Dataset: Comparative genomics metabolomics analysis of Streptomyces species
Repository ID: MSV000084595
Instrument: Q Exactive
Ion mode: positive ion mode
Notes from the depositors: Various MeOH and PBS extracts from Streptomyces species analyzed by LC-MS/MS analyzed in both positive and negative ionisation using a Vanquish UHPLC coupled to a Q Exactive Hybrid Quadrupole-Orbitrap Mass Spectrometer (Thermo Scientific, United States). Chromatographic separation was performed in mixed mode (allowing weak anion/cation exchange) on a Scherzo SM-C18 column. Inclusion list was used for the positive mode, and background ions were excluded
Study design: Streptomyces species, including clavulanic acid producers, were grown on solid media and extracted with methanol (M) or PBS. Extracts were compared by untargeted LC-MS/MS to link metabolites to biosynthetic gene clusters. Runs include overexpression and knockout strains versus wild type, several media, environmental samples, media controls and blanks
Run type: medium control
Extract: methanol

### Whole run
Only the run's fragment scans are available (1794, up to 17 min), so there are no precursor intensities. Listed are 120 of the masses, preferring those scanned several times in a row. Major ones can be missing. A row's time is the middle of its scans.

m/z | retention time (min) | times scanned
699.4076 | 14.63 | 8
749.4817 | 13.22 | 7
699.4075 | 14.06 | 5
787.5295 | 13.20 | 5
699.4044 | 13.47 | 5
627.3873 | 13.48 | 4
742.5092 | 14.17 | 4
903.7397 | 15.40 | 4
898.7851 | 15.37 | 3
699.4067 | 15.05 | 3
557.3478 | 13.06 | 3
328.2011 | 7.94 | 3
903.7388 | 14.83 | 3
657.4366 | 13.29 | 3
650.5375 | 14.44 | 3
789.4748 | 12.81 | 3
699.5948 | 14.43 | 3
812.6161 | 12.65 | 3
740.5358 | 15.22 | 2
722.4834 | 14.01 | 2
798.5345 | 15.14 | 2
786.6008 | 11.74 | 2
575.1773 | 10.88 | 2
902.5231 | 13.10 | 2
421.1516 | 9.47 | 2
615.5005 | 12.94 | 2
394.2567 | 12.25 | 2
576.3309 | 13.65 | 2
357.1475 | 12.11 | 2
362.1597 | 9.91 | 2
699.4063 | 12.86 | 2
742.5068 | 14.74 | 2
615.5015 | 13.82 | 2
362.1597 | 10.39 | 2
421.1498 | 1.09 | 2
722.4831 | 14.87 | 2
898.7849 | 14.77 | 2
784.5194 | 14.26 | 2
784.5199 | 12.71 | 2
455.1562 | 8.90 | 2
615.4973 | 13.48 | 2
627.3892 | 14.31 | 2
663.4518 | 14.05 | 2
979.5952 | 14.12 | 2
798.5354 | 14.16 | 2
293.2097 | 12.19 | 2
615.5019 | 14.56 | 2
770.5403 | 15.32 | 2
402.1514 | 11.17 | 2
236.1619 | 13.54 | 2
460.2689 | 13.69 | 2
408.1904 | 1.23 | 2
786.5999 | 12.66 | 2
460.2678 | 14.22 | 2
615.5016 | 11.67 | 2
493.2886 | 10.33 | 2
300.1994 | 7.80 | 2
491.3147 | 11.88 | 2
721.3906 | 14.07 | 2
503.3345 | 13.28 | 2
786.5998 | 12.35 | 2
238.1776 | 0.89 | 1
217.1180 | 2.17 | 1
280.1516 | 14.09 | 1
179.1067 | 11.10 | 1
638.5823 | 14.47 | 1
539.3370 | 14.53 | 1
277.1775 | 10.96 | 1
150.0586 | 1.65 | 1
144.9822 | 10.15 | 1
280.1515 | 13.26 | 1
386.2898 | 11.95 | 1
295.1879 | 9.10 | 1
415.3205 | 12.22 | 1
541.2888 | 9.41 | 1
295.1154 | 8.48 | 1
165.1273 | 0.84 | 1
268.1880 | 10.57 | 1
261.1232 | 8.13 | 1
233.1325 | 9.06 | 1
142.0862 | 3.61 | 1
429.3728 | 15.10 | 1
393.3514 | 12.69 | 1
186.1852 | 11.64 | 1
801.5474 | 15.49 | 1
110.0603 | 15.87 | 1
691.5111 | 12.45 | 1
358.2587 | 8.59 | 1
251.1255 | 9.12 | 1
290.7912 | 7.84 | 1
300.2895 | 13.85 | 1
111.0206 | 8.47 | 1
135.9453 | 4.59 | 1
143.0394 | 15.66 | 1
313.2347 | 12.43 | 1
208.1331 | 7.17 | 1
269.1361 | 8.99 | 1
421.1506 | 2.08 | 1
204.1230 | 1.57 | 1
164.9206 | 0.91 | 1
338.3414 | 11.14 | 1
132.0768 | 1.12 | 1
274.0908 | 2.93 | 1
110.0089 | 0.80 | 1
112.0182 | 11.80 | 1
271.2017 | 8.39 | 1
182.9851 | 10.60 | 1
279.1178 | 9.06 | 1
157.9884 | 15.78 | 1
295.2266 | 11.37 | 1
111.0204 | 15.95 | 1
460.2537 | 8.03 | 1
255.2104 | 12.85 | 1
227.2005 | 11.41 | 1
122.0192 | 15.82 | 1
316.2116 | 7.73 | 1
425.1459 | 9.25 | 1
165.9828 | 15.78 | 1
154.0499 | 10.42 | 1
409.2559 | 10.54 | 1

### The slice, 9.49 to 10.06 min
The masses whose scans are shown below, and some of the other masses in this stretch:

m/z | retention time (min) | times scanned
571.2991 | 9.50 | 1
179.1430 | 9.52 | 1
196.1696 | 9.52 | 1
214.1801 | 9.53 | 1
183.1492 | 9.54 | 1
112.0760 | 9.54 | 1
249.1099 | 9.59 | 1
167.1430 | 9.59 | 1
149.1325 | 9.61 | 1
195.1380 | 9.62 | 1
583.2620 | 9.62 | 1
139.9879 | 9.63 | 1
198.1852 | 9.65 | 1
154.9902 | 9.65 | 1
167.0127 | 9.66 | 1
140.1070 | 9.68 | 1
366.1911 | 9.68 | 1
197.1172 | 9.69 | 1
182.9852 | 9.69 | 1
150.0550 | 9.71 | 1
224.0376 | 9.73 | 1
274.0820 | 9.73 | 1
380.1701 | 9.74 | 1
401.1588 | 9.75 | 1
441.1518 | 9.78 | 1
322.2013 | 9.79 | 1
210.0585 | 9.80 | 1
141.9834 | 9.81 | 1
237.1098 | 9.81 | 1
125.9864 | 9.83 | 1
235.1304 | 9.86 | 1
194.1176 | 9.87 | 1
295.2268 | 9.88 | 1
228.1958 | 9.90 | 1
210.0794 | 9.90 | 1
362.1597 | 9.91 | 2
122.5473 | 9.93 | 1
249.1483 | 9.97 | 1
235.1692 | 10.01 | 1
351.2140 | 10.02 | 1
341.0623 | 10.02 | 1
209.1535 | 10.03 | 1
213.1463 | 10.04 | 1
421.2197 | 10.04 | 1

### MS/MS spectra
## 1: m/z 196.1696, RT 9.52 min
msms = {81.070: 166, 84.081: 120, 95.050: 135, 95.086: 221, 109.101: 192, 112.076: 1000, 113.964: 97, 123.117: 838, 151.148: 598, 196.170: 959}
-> Composition C12H22NO+; not identified further. Confidence 1.00.
Fragment ions: m/z 196.170 precursor | m/z 151.148 C11H19+ loss of CH3NO | m/z 123.117 C9H15+ loss of C3H7NO | m/z 112.076 C6H10NO+ loss of C6H12 | m/z 109.101 C8H13+ loss of C4H9NO | m/z 95.086 C7H11+ | m/z 95.050 C6H7O+ | m/z 84.081 C5H10N+ | m/z 81.070 C6H9+

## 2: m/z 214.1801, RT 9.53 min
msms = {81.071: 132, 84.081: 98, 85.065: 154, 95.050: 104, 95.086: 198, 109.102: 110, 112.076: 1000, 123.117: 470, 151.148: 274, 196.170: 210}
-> Composition C12H24NO2+; not identified further. Confidence 0.98.
Fragment ions: m/z 196.170 C12H22NO+ loss of H2O | m/z 151.148 C11H19+ loss of CH5NO2 | m/z 123.117 C9H15+ loss of C3H9NO2 | m/z 112.076 C6H10NO+ | m/z 109.102 C8H13+ | m/z 95.086 C7H11+ | m/z 95.050 C6H7O+ | m/z 85.065 C5H9O+ | m/z 84.081 C5H10N+ | m/z 81.071 C6H9+

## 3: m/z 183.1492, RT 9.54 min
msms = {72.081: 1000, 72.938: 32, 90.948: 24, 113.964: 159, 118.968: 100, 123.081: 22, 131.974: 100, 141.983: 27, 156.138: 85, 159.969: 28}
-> Composition C10H19N2O+; not identified further. May be an in-source fragment. Confidence 1.00.
Fragment ions: m/z 156.138 C9H18NO+ loss of HCN | m/z 72.081 C4H10N+

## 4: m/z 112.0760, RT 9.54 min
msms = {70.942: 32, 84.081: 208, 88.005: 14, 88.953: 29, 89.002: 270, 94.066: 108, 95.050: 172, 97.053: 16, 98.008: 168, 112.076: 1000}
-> Tentative composition C6H10NO+.

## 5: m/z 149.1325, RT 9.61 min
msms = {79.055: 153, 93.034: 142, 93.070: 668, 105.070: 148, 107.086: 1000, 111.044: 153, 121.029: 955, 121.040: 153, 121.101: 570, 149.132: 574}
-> Composition C11H17+; not identified further. Confidence 0.99.
Fragment ions: m/z 149.132 precursor | m/z 121.101 C9H13+ loss of C2H4 | m/z 107.086 C8H11+ loss of C3H6 | m/z 105.070 C8H9+ loss of C3H8 | m/z 93.070 C7H9+ loss of C4H8 | m/z 79.055 C6H7+ loss of C5H10

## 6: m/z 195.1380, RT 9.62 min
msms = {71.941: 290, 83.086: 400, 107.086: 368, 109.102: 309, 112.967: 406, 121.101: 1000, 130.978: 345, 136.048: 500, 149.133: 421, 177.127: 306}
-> Likely formula C12H18O2 ([M+H]+, ion C12H19O2+). Confidence 0.76.
Fragment ions: m/z 177.127 C12H17O+ loss of H2O | m/z 149.133 C11H17+ loss of CH2O2 | m/z 121.101 C9H13+ loss of C3H6O2 | m/z 109.102 C8H13+ loss of C4H6O2 | m/z 107.086 C8H11+ loss of C4H8O2 | m/z 83.086 C6H11+

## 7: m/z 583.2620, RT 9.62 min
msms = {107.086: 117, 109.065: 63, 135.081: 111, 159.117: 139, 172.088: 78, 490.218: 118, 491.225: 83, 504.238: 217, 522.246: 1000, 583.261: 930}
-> Composition C29H40N2NaO9+; not identified further.

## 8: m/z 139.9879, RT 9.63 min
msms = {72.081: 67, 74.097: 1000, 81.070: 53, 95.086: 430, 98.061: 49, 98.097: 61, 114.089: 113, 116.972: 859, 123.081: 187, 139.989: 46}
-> No confident formula. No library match.

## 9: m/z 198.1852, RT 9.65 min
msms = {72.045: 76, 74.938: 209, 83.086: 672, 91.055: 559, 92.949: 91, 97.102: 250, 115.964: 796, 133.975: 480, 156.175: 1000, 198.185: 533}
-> Likely formula C12H23NO ([M+H]+, ion C12H24NO+). A better scan would help confirm this. Confidence 0.81.
Fragment ions: m/z 198.185 precursor | m/z 156.175 C10H22N+ loss of C2H2O | m/z 97.102 C7H13+ | m/z 91.055 C7H7+ | m/z 83.086 C6H11+ | m/z 72.045 C3H6NO+

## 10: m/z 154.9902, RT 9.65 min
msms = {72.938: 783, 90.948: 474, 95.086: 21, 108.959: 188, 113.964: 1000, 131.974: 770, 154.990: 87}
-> Reads as inorganic or metal-containing ion. Confidence 0.80.

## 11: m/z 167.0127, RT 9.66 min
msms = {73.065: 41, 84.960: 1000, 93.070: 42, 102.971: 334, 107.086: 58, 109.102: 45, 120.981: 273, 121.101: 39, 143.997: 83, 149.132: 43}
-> Reads as inorganic or metal-containing ion. Confidence 0.80.

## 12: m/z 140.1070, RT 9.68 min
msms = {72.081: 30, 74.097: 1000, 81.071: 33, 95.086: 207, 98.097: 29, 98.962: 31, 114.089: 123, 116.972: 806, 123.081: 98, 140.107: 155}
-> Composition C8H14NO+; not identified further. Confidence 0.98.
Fragment ions: m/z 140.107 precursor | m/z 123.081 C8H11O+ loss of NH3 | m/z 95.086 C7H11+ loss of CH3NO | m/z 74.097 C4H12N+ loss of C4H2O

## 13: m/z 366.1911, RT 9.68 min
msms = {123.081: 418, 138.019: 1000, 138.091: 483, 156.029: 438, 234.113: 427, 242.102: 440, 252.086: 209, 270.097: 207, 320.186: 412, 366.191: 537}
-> Likely formula C19H27NO6 ([M+H]+, ion C19H28NO6+). Confidence 0.98.
Ranked candidates for C19H27NO6 [M+H]+: Harzianic acid, CCCC=CC=CC(O)=C1C(=O)C(CC(O)(C(=O)O)C(C)C)N(C)C1=O 45% | none of these 55%
Fragment ions: m/z 366.191 precursor | m/z 320.186 C18H26NO4+ loss of CH2O2 | m/z 270.097 C12H16NO6+ loss of C7H12 | m/z 252.086 C12H14NO5+ | m/z 242.102 C11H16NO5+ | m/z 234.113 C13H16NO3+ | m/z 156.029 C6H6NO4+ | m/z 138.091 C8H12NO+ | m/z 138.019 C6H4NO3+ | m/z 123.081 C8H11O+

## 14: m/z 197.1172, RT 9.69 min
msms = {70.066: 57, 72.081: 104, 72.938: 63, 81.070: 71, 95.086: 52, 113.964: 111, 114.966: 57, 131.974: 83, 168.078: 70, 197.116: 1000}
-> By mass alone: 95.086 C7H11+, 81.070 C6H9+. No confident formula. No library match.

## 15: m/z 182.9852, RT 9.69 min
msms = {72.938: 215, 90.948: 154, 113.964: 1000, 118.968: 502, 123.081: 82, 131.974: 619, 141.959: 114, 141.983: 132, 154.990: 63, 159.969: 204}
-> Reads as inorganic or metal-containing ion. Confidence 0.80.

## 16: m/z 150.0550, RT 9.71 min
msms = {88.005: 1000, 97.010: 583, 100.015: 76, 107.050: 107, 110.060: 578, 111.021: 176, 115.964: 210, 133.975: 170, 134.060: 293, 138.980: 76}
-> Tentative composition C8H8NO2+. Much of the strong signal is not assigned to this ion.

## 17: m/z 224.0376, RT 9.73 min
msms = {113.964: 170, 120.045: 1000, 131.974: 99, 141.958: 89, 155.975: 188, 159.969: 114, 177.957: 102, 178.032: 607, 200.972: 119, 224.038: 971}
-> Dihydroaeruginoic acid, O=C(O)C1CSC(c2ccccc2O)=N1; C10H9NO3S, [M+H]+. No standard was run. Confidence 0.92. Class: Carboxylic acids and derivatives.
Ranked candidates for C10H9NO3S [M+H]+: Dihydroaeruginoic acid, O=C(O)C1CSC(c2ccccc2O)=N1 92% | none of these 8%
Fragment ions: m/z 224.038 precursor | m/z 178.032 C9H8NOS+ loss of CH2O2 | m/z 131.974 C3H2NO3S+ loss of C7H8 | m/z 120.045 C7H6NO+ | m/z 113.964 C3NO2S+

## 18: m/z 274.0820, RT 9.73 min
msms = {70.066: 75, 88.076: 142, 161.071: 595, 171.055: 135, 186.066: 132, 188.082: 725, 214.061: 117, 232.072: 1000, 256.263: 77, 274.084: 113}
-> Likely formula C13H11N3O4 ([M+H]+, ion C13H12N3O4+). Confidence 0.88.
Fragment ions: m/z 274.084 precursor | m/z 232.072 C11H10N3O3+ loss of C2H2O | m/z 214.061 C11H8N3O2+ loss of C2H4O2 | m/z 188.082 C10H10N3O+ loss of C3H2O3 | m/z 186.066 C10H8N3O+ loss of C3H4O3 | m/z 171.055 C10H7N2O+ | m/z 161.071 C9H9N2O+

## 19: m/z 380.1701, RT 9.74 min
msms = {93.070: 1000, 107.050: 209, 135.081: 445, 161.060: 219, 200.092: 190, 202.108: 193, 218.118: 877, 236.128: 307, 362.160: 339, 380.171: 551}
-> Likely formula C19H25NO7 ([M+H]+, ion C19H26NO7+). Confidence 0.79.
Fragment ions: m/z 380.171 precursor | m/z 362.160 C19H24NO6+ loss of H2O | m/z 236.128 C13H18NO3+ | m/z 218.118 C13H16NO2+ | m/z 202.108 C9H16NO4+ | m/z 200.092 C9H14NO4+ | m/z 161.060 C10H9O2+ | m/z 135.081 C9H11O+ | m/z 107.050 C7H7O+ | m/z 93.070 C7H9+

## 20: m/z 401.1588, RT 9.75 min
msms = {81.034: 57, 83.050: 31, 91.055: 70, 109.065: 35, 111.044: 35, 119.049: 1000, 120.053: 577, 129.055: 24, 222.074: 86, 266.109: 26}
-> Likely formula C22H24O7 ([M+H]+, ion C22H25O7+). Confidence 0.92.
Fragment ions: m/z 119.049 C8H7O+ | m/z 91.055 C7H7+ | m/z 81.034 C5H5O+

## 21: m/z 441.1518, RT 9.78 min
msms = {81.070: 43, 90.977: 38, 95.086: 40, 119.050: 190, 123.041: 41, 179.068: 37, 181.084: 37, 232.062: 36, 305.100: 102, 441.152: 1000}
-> Tentative composition C22H26NaO8+. Confidence 0.75.
Fragment ions: m/z 441.152 precursor | m/z 305.100 C14H18NaO6+ | m/z 181.084 C8H14NaO3+ | m/z 179.068 C8H12NaO3+ | m/z 123.041 C5H8NaO2+ | m/z 119.050 C8H7O+ | m/z 95.086 C7H11+ | m/z 81.070 C6H9+

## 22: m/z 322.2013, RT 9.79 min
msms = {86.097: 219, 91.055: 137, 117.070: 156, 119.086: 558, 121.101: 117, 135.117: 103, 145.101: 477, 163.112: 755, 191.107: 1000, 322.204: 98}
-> Likely CFA-L-isoleucine, CCC1C=C(C(=O)NC(C(=O)O)C(C)CC)C2CCC(=O)C2C1 or a close isomer (C18H27NO4, [M+H]+). Confidence 0.71. Class: Carboxylic acids and derivatives.
Ranked candidates for C18H27NO4 [M+H]+: CFA-L-isoleucine, CCC1C=C(C(=O)NC(C(=O)O)C(C)CC)C2CCC(=O)C2C1 44% | none of these 56%
Fragment ions: m/z 322.204 precursor | m/z 191.107 C12H15O2+ | m/z 163.112 C11H15O+ | m/z 145.101 C11H13+ | m/z 135.117 C10H15+ | m/z 121.101 C9H13+ | m/z 119.086 C9H11+ | m/z 117.070 C9H9+ | m/z 91.055 C7H7+ | m/z 86.097 C5H12N+

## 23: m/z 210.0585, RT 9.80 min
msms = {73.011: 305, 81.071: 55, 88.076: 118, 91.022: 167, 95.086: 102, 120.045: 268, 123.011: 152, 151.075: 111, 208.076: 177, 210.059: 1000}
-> Likely formula C10H11NO2S ([M+H]+, ion C10H12NO2S+). A better scan would help confirm this. Confidence 0.92.
Ranked candidates for C10H11NO2S [M+H]+: Aerugine, OCC1CSC(c2ccccc2O)=N1 41% | none of these 59%
Fragment ions: m/z 210.059 precursor | m/z 151.075 C9H11O2+ loss of CHNS | m/z 120.045 C7H6NO+ loss of C3H6OS | m/z 95.086 C7H11+ | m/z 91.022 C3H7OS+ | m/z 81.071 C6H9+ | m/z 73.011 C3H5S+

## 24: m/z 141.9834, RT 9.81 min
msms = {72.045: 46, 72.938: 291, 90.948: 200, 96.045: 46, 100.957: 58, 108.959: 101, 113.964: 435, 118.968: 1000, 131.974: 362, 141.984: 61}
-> Reads as chromium adduct ion (CrC2H6N2O2+). Confidence 0.60.

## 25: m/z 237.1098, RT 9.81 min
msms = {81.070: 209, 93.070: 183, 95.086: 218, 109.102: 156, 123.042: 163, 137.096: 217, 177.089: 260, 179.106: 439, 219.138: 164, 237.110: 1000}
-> Likely formula C11H18O4 ([M+Na]+, ion C11H18NaO4+). Confidence 0.76.
Fragment ions: m/z 237.110 precursor | m/z 179.106 C11H15O2+ | m/z 177.089 C9H14NaO2+ loss of C2H4O2 | m/z 137.096 C9H13O+ | m/z 123.042 C5H8NaO2+ | m/z 109.102 C8H13+ | m/z 95.086 C7H11+ | m/z 93.070 C7H9+ | m/z 81.070 C6H9+

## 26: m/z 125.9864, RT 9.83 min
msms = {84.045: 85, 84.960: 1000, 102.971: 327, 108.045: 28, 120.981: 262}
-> Reads as calcium adduct ion (CaC3H4NO2+). Confidence 0.65.

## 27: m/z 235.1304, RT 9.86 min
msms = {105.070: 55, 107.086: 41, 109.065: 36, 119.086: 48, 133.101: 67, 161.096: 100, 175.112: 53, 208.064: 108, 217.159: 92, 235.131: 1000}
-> Likely formula C12H20O3 ([M+Na]+, ion C12H20NaO3+). Another ion of the same compound would help confirm this. Confidence 0.87.
Fragment ions: m/z 235.131 precursor | m/z 175.112 C12H15O+ | m/z 161.096 C11H13O+ | m/z 133.101 C10H13+ | m/z 119.086 C9H11+ | m/z 109.065 C7H9O+ | m/z 107.086 C8H11+ | m/z 105.070 C8H9+

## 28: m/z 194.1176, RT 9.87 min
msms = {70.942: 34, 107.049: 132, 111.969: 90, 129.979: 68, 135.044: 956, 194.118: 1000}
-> Tentatively (4-carboxyphenyl)methyl-trimethylazanium, C[N+](C)(C)Cc1ccc(C(=O)O)cc1 or a related isomer (C11H16NO2, [M]+). Confidence 0.52.
Ranked candidates for C11H16NO2 [M]+: (4-carboxyphenyl)methyl-trimethylazanium, C[N+](C)(C)Cc1ccc(C(=O)O)cc1 49% | (3-carboxyphenyl)methyl-trimethylazanium, C[N+](C)(C)Cc1cccc(C(=O)O)c1 6% | none of these 45%
Fragment ions: m/z 194.118 precursor | m/z 135.044 C8H7O2+ loss of C3H9N | m/z 107.049 C7H7O+ loss of C4H9NO

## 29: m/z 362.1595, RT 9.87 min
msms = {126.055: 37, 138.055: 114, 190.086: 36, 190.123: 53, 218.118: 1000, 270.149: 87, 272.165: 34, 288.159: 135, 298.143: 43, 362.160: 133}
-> Likely formula C19H23NO6 ([M+H]+, ion C19H24NO6+). Confidence 0.89.
Fragment ions: m/z 362.160 precursor | m/z 288.159 C17H22NO3+ loss of C2H2O3 | m/z 270.149 C17H20NO2+ loss of C2H4O4 | m/z 218.118 C13H16NO2+ | m/z 190.123 C12H16NO+ | m/z 138.055 C7H8NO2+

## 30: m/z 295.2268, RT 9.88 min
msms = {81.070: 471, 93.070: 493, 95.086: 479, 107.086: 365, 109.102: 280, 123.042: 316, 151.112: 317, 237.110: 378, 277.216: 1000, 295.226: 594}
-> Composition C18H31O3+; not identified further. Confidence 1.00.
Fragment ions: m/z 295.226 precursor | m/z 277.216 C18H29O2+ loss of H2O | m/z 151.112 C10H15O+ | m/z 109.102 C8H13+ | m/z 107.086 C8H11+ | m/z 95.086 C7H11+ | m/z 93.070 C7H9+ | m/z 81.070 C6H9+

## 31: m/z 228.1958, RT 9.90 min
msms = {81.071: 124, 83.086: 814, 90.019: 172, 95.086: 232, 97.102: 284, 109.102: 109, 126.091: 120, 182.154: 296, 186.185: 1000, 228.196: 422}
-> Likely formula C13H25NO2 ([M+H]+, ion C13H26NO2+). Confidence 0.84.
Fragment ions: m/z 228.196 precursor | m/z 186.185 C11H24NO+ loss of C2H2O | m/z 182.154 C11H20NO+ loss of C2H6O | m/z 126.091 C7H12NO+ | m/z 109.102 C8H13+ | m/z 97.102 C7H13+ | m/z 95.086 C7H11+ | m/z 83.086 C6H11+ | m/z 81.071 C6H9+

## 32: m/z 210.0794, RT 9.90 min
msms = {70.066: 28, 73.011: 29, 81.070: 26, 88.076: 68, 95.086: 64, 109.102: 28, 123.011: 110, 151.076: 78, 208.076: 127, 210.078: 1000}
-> By mass alone: 95.086 C7H11+, 88.076 C4H10NO+, 81.070 C6H9+. No confident formula. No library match.

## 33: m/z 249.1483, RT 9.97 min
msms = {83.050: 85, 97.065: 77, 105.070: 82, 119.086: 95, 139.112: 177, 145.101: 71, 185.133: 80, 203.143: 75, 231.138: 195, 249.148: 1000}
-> Likely formula C15H20O3 ([M+H]+, ion C15H21O3+). Confidence 0.97.
Fragment ions: m/z 249.148 precursor | m/z 231.138 C15H19O2+ loss of H2O | m/z 203.143 C14H19O+ loss of CH2O2 | m/z 185.133 C14H17+ loss of CH2O2 + H2O | m/z 145.101 C11H13+ | m/z 139.112 C9H15O+ | m/z 119.086 C9H11+ | m/z 105.070 C8H9+ | m/z 97.065 C6H9O+ | m/z 83.050 C5H7O+

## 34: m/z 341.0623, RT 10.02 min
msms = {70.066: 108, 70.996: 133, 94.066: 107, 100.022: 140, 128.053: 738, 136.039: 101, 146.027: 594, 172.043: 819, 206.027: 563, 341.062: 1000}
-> Likely formula C14H16N2O4S2 ([M+H]+, ion C14H17N2O4S2+). Confidence 0.98. Class: Carboxylic acids and derivatives.
Fragment ions: m/z 341.062 precursor | m/z 206.027 C10H8NO2S+ | m/z 172.043 C7H10NO2S+ | m/z 146.027 C5H8NO2S+ | m/z 136.039 C7H6NO2+ | m/z 128.053 C6H10NS+ | m/z 100.022 C4H6NS+ | m/z 94.066 C6H8N+ | m/z 70.996 C3H3S+ | m/z 70.066 C4H8N+

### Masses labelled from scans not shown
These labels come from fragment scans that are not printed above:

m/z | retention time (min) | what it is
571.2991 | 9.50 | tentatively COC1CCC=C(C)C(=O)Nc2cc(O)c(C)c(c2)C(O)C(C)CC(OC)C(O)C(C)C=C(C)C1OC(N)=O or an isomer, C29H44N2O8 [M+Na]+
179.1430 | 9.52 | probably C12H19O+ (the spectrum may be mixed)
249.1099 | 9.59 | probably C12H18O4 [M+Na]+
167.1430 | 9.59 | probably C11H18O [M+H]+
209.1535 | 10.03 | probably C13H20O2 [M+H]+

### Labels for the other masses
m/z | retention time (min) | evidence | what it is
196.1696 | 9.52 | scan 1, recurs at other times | C12H22NO+ (perhaps background, or a peak's tail)
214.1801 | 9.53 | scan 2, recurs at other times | C12H24NO2+ (perhaps background, or a peak's tail)
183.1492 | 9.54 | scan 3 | C10H19N2O+
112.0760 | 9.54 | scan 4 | tentatively C6H10NO+
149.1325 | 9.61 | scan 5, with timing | probably [M+H-H2O]+ of the molecule that gives 167.1430 (C11H18O)
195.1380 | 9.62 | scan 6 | probably C12H18O2 [M+H]+
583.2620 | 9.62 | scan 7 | probably C29H40N2NaO9+
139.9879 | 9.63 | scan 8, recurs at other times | no label (perhaps background, or a peak's tail)
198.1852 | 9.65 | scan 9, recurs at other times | probably C12H23NO [M+H]+ (perhaps background, or a peak's tail)
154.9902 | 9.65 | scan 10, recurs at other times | probably an inorganic or metal-containing ion (perhaps background, or a peak's tail)
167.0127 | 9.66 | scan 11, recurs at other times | probably an inorganic or metal-containing ion (perhaps background, or a peak's tail)
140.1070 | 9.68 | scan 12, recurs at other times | C8H14NO+ (perhaps background, or a peak's tail)
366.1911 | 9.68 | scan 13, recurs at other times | probably C19H27NO6 [M+H]+ (perhaps background, or a peak's tail)
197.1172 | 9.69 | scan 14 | no label
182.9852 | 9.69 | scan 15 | probably an inorganic or metal-containing ion
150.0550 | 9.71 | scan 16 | tentatively C8H8NO2+ (the spectrum may be mixed)
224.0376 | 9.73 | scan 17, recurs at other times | Dihydroaeruginoic acid, C10H9NO3S [M+H]+ (perhaps background, or a peak's tail)
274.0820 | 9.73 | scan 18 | probably C13H11N3O4 [M+H]+
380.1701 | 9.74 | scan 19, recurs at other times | probably C19H25NO7 [M+H]+ (perhaps background, or a peak's tail)
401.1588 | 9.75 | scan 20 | probably C22H24O7 [M+H]+
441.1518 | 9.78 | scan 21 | tentatively C22H26NaO8+
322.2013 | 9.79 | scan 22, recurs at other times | likely CFA-L-isoleucine or an isomer, C18H27NO4 [M+H]+ (perhaps background, or a peak's tail)
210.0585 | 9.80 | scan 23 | probably C10H11NO2S [M+H]+
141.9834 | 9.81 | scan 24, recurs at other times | probably a chromium adduct ion (perhaps background, or a peak's tail)
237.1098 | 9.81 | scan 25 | probably C11H18O4 [M+Na]+
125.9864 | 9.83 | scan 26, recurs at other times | probably a calcium adduct ion (perhaps background, or a peak's tail)
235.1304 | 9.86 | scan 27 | probably C12H20O3 [M+Na]+
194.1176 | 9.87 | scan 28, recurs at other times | tentatively (4-carboxyphenyl)methyl-trimethylazanium or an isomer, C11H16NO2 [M]+, usually a lab contaminant (perhaps background, or a peak's tail)
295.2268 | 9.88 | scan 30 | C18H31O3+
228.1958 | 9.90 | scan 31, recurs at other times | probably C13H25NO2 [M+H]+ (perhaps background, or a peak's tail)
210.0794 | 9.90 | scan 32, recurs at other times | no label (perhaps background, or a peak's tail)
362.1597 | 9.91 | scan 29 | probably C19H23NO6 [M+H]+
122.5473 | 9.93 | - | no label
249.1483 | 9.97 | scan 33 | probably C15H20O3 [M+H]+
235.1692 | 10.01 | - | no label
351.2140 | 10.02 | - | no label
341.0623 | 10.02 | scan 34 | probably C14H16N2O4S2 [M+H]+
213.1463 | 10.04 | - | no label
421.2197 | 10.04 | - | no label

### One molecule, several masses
- At 9.59 min, 2 masses probably come from one molecule, C11H18O: 167.1430 [M+H]+ and 149.1325 [M+H-H2O]+.